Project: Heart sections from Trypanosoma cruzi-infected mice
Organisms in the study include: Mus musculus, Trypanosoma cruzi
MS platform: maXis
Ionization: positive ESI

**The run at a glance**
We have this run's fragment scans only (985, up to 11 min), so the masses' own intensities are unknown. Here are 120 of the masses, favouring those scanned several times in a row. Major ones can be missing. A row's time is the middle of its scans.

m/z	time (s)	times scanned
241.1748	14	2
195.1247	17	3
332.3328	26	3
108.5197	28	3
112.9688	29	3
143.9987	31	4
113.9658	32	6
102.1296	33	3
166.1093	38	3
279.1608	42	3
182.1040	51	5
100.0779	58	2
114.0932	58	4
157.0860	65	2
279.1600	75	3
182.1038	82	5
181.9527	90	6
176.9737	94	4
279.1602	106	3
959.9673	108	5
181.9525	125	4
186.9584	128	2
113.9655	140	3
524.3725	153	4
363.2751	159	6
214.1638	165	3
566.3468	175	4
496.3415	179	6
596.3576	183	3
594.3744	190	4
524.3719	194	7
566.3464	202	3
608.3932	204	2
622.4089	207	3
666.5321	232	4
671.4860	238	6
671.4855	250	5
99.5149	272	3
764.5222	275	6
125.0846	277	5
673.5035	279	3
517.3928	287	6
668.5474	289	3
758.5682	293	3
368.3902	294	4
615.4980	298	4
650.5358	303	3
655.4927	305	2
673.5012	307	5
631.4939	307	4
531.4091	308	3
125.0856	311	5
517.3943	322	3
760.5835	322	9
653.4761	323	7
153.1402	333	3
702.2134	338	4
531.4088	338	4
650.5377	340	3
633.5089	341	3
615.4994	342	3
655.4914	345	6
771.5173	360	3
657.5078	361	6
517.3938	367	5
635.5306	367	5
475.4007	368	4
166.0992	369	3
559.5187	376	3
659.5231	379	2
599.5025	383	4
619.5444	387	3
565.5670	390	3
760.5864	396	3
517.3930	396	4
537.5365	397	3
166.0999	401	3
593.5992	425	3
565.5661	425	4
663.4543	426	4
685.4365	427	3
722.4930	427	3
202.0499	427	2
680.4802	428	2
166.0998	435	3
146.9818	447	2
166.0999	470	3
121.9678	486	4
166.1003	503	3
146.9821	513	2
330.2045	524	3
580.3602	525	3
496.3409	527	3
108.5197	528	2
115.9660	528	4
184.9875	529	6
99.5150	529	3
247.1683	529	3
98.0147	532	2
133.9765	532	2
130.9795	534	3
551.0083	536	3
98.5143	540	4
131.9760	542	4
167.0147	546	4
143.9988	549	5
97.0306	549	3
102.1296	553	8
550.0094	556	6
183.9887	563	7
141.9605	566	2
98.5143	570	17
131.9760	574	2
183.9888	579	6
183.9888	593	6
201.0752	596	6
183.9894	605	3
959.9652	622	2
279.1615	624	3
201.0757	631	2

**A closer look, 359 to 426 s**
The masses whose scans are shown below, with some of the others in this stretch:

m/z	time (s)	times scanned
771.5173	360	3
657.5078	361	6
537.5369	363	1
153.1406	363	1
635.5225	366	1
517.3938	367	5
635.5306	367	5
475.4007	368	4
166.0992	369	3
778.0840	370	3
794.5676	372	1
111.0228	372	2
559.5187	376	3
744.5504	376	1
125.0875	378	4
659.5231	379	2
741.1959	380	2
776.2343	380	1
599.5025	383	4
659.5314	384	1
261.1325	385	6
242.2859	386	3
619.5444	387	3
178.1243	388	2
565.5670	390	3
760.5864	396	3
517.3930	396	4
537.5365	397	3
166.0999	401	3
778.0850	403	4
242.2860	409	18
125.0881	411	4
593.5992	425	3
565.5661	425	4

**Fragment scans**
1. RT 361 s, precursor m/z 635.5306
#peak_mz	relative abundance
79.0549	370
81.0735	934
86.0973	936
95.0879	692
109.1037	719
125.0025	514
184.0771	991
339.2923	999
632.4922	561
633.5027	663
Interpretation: Small ions: 86.0973 C5H12N+, 79.0549 C6H7+. No formula scored well. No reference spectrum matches.

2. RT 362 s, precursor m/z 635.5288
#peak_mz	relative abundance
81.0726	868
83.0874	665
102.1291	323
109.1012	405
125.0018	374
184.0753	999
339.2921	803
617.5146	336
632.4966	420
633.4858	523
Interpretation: Losses from the precursor: H2O to 617.5146. Small ions: 102.1291 C6H16N+. No formula scored well. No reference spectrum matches.

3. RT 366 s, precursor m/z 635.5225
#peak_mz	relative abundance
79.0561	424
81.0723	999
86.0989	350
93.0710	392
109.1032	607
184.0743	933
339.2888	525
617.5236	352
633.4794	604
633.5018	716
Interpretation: Small ions: 93.0710 C7H9+. No formula scored well. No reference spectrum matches.

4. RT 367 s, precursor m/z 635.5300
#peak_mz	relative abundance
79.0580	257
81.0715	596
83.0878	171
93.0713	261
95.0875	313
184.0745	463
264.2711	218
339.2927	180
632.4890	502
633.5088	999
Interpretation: Small ions: 93.0713 C7H9+, 81.0715 C6H9+. No formula scored well. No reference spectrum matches.

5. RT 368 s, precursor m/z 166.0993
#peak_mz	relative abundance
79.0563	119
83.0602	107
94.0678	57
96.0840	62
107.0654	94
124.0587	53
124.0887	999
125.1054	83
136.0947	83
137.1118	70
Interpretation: Ion formula probably C8H12N3O+. This scan alone may not settle the call.

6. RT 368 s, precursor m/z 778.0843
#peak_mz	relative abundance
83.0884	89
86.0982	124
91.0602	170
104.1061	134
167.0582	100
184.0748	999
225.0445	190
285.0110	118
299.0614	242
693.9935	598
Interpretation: Small ions: 104.1061 C5H14NO+. No formula scored well. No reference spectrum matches.

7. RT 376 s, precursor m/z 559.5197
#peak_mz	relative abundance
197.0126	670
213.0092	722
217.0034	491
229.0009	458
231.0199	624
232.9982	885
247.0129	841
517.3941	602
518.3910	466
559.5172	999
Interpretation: The ion is C34H68N2NaO2+. Another ion of the same compound would help confirm this. Some main peaks are unassigned, so the spectrum may be mixed.

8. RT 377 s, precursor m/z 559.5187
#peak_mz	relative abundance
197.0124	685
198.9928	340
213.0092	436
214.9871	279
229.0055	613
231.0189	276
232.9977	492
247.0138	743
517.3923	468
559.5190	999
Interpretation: The ion is C34H68N2NaO2+. Another ion of the same compound would help confirm this.

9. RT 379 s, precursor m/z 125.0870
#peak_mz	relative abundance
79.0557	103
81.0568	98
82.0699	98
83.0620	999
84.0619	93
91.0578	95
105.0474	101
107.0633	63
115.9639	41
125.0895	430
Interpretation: No formula scored well. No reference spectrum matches.

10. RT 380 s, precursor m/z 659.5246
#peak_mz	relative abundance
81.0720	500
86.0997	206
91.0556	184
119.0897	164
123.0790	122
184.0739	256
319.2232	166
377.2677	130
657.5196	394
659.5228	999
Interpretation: No formula scored well. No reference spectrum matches.

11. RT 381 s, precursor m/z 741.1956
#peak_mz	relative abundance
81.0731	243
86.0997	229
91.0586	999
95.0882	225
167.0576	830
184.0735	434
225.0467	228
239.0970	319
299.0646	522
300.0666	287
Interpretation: No formula scored well. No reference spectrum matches.

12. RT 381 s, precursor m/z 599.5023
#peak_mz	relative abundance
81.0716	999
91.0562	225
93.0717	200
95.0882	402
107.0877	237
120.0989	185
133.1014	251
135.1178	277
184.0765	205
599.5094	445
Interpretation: Small ions: 135.1178 C10H15+, 133.1014 C10H13+, 81.0716 C6H9+. No formula scored well. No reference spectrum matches.

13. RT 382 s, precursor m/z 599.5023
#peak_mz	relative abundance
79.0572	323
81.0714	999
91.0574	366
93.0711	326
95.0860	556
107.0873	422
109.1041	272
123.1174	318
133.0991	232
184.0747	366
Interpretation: Small ions: 123.1174 C9H15+, 95.0860 C7H11+, 93.0711 C7H9+, 81.0714 C6H9+. No formula scored well. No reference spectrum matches.

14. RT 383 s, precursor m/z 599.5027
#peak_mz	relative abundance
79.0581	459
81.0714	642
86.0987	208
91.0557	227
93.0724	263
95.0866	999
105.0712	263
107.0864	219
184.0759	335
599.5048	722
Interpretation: Small ions: 107.0864 C8H11+, 95.0866 C7H11+, 81.0714 C6H9+. No formula scored well. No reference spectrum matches.

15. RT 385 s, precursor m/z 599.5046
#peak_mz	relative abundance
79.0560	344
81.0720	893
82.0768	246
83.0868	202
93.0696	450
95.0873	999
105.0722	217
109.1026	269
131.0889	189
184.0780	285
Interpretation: Ion formula probably C39H67O4+. Some main peaks are unassigned, so the spectrum may be mixed.

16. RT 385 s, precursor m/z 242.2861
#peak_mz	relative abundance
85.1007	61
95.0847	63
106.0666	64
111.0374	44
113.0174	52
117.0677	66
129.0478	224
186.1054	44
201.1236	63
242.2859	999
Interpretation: The ion is C16H36N+. This scan alone may not settle the call.

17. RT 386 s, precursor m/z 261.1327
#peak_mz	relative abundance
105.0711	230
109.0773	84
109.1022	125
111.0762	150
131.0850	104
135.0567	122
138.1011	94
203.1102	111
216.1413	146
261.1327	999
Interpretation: Small ions: 109.1022 C8H13+, 109.0773 C6H9N2+. No formula scored well. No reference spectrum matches.

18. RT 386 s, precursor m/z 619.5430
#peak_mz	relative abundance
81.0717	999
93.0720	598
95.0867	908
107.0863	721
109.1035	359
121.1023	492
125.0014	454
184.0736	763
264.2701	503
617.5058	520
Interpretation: Small ions: 121.1023 C9H13+, 107.0863 C8H11+, 95.0867 C7H11+. No formula scored well. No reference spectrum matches.

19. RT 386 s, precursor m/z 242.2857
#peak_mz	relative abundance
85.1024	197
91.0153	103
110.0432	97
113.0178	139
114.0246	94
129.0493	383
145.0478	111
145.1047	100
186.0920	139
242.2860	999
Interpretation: The ion is C16H36N+. This scan alone may not settle the call.

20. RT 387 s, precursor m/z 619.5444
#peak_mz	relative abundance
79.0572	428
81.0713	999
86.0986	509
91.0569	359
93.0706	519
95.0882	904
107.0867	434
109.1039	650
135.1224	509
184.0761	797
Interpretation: Small ions: 107.0867 C8H11+, 93.0706 C7H9+, 81.0713 C6H9+. No formula scored well. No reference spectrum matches.

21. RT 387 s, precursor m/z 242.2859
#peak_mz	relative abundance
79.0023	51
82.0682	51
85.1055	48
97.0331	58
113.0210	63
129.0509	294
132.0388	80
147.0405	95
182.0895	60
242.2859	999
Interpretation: The ion is C16H36N+. This scan alone may not settle the call.

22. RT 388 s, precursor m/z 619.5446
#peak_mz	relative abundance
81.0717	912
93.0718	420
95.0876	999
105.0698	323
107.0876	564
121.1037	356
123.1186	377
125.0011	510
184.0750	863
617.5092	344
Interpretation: No formula scored well. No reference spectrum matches.

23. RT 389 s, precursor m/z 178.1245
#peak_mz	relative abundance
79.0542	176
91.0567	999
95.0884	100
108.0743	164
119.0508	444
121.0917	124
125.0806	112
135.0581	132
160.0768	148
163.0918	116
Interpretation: The ion is C11H16NO+. This scan alone may not settle the call. Some main peaks are unassigned, so the spectrum may be mixed.

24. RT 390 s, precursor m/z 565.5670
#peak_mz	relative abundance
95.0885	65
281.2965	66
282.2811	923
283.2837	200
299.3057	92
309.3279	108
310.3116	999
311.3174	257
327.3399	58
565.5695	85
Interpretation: [M+H]+ of C36H72N2O2; probably N-[2-(hexadecanoylamino)ethyl]octadecanamide, CCCCCCCCCCCCCCCCCC(=O)NCCNC(=O)CCCCCCCCCCCCCCC or a near isomer.
Peaks: 281.2965 = C18H37N2+; 282.2811 = C18H36NO+; 299.3057 = C18H39N2O+; 309.3279 = C20H41N2+; 310.3116 = C20H40NO+; 327.3399 = C20H43N2O+; 565.5695 = C36H73N2O2+ precursor

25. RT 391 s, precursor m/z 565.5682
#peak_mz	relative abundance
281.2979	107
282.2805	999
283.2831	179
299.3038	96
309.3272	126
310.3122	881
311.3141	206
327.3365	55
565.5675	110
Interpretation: [M+H]+ of C36H72N2O2; probably N-[2-(hexadecanoylamino)ethyl]octadecanamide, CCCCCCCCCCCCCCCCCC(=O)NCCNC(=O)CCCCCCCCCCCCCCC or a near isomer. Class: Fatty Acyls.
Peaks: 281.2979 = C18H37N2+; 282.2805 = C18H36NO+; 299.3038 = C18H39N2O+; 309.3272 = C20H41N2+; 310.3122 = C20H40NO+; 327.3365 = C20H43N2O+; 565.5675 = C36H73N2O2+ precursor

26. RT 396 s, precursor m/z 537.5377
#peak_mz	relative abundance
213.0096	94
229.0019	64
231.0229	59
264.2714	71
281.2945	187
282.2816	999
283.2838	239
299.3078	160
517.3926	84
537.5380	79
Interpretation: [M+H]+ of C34H68N2O2; a weak lead is N-[2-(hexadecanoylamino)ethyl]hexadecanamide, CCCCCCCCCCCCCCCC(=O)NCCNC(=O)CCCCCCCCCCCCCCC or something close to it.
Peaks: 264.2714 = C18H34N+; 281.2945 = C18H37N2+; 282.2816 = C18H36NO+; 299.3078 = C18H39N2O+; 537.5380 = C34H69N2O2+ precursor

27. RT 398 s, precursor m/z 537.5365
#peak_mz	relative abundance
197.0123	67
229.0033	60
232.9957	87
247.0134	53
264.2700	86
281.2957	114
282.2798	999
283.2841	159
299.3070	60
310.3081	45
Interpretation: Ion formula probably C34H69N2O2+.
Structure candidates for C34H68N2O2 [M+H]+, most likely first: N-[2-(hexadecanoylamino)ethyl]hexadecanamide, CCCCCCCCCCCCCCCC(=O)NCCNC(=O)CCCCCCCCCCCCCCC (0.31); other (0.69)
Peaks: 264.2700 = C18H34N+; 281.2957 = C18H37N2+; 282.2798 = C18H36NO+; 299.3070 = C18H39N2O+; 310.3081 = C20H40NO+

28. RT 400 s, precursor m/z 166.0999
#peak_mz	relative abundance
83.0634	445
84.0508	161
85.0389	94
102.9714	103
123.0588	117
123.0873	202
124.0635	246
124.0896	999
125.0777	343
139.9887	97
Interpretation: Losses from the precursor: C2H2O to 124.0896. No formula scored well. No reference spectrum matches.

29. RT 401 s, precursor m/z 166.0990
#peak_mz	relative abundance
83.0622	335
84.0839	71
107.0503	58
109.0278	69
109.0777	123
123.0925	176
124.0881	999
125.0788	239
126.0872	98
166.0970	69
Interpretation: Ion formula probably C8H12N3O+. This scan alone may not settle the call.
Peaks: 107.0503 = C7H7O+ loss of CH5N3; 109.0777 = C6H9N2+ loss of C2H3NO; 123.0925 = C7H11N2+ loss of HNCO; 124.0881 = C6H10N3+ loss of C2H2O; 166.0970 = C8H12N3O+ precursor

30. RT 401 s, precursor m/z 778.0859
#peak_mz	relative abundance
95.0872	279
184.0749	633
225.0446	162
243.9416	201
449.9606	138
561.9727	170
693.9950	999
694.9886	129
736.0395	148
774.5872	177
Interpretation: Losses from the precursor: C3H6 to 736.0395. Small ions: 95.0872 C7H11+. No formula scored well. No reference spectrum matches.

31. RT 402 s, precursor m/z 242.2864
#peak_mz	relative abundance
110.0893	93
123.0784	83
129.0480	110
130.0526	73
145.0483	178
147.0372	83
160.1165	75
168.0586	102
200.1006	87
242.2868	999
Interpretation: Ion formula probably C16H36N+. This scan alone may not settle the call.

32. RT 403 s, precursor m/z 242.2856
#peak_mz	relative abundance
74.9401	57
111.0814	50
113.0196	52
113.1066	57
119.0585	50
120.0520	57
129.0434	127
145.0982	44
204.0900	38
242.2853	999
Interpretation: Ion formula probably C16H36N+. This scan alone may not settle the call.

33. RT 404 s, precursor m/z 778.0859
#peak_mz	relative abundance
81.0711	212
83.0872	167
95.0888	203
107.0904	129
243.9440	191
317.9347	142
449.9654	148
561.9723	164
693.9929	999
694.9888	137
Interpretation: Small ions: 83.0872 C6H11+, 81.0711 C6H9+. No formula scored well. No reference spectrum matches.

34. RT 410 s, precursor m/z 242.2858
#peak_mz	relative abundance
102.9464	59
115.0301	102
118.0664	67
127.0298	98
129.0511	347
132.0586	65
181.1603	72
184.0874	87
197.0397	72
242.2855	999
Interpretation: Ion formula probably C16H36N+. This scan alone may not settle the call.

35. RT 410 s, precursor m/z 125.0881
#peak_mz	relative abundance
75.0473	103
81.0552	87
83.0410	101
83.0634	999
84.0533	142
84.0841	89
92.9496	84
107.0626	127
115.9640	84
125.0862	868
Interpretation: Losses from the precursor: C3H6 to 83.0410. No formula scored well. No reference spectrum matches.

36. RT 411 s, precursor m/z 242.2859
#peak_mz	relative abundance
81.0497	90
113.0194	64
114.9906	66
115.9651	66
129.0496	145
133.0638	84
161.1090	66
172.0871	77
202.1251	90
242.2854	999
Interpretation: The ion is C16H36N+. This scan alone may not settle the call.

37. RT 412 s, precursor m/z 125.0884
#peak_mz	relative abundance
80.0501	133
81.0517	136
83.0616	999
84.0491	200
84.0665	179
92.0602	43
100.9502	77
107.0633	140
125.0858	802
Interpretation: No formula scored well. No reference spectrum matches.

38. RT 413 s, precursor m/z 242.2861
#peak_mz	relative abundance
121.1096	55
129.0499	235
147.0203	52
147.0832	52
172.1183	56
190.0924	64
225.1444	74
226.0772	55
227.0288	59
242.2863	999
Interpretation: Ion formula probably C16H36N+. This scan alone may not settle the call.

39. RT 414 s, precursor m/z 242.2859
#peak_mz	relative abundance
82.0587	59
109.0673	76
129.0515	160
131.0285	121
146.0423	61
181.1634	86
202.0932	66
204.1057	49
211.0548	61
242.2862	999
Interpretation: The ion is C16H36N+. This scan alone may not settle the call.

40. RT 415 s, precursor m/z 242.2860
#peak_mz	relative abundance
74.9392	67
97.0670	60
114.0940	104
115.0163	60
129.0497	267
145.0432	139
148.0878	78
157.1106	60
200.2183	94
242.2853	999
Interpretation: Ion formula probably C16H36N+. This scan alone may not settle the call.

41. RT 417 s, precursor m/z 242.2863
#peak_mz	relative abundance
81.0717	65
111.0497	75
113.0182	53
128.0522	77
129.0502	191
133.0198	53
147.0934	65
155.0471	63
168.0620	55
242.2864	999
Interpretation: The ion is C16H36N+. This scan alone may not settle the call.

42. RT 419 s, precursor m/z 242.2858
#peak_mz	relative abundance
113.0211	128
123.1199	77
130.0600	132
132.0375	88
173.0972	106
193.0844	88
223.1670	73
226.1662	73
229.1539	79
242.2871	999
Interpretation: Ion formula probably C16H36N+. This scan alone may not settle the call.

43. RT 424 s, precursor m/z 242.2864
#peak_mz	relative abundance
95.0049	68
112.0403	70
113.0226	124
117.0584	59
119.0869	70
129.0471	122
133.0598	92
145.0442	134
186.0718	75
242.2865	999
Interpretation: Ion formula probably C16H36N+. This scan alone may not settle the call.

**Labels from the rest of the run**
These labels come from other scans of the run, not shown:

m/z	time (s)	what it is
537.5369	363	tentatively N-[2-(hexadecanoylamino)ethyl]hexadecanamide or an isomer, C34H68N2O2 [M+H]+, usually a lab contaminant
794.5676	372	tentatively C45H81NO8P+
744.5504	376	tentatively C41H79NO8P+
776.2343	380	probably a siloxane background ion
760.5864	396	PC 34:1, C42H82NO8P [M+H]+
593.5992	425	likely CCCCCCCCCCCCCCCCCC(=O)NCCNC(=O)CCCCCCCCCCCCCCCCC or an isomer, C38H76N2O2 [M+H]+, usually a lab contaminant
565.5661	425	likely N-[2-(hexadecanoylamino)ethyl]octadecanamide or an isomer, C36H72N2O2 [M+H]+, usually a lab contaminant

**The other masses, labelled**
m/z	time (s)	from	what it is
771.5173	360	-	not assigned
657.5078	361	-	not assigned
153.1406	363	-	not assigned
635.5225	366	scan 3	not assigned
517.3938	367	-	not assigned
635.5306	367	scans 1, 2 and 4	not assigned
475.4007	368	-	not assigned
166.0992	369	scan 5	tentatively C8H12N3O+
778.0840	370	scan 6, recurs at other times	not assigned (perhaps background, or a peak's tail)
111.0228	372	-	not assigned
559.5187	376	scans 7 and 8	probably C34H68N2NaO2+ (the spectrum may be mixed)
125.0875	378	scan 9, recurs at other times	not assigned (perhaps background, or a peak's tail)
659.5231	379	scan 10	not assigned
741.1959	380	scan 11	not assigned
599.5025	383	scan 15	tentatively C39H67O4+ (the spectrum may be mixed)
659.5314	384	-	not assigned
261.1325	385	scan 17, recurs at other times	not assigned (perhaps background, or a peak's tail)
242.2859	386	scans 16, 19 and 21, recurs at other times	probably C16H36N+ (perhaps background, or a peak's tail)
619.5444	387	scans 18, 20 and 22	not assigned
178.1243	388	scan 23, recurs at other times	probably C11H16NO+ (the spectrum may be mixed) (perhaps background, or a peak's tail)
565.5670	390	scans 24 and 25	likely N-[2-(hexadecanoylamino)ethyl]octadecanamide or an isomer, C36H72N2O2 [M+H]+, usually a lab contaminant
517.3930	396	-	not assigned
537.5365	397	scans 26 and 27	tentatively N-[2-(hexadecanoylamino)ethyl]hexadecanamide or an isomer, C34H68N2O2 [M+H]+, usually a lab contaminant
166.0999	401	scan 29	tentatively C8H12N3O+
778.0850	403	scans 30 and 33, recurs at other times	not assigned (perhaps background, or a peak's tail)
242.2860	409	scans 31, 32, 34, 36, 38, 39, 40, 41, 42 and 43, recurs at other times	tentatively C16H36N+ (perhaps background, or a peak's tail)
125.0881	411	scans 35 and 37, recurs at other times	not assigned (perhaps background, or a peak's tail)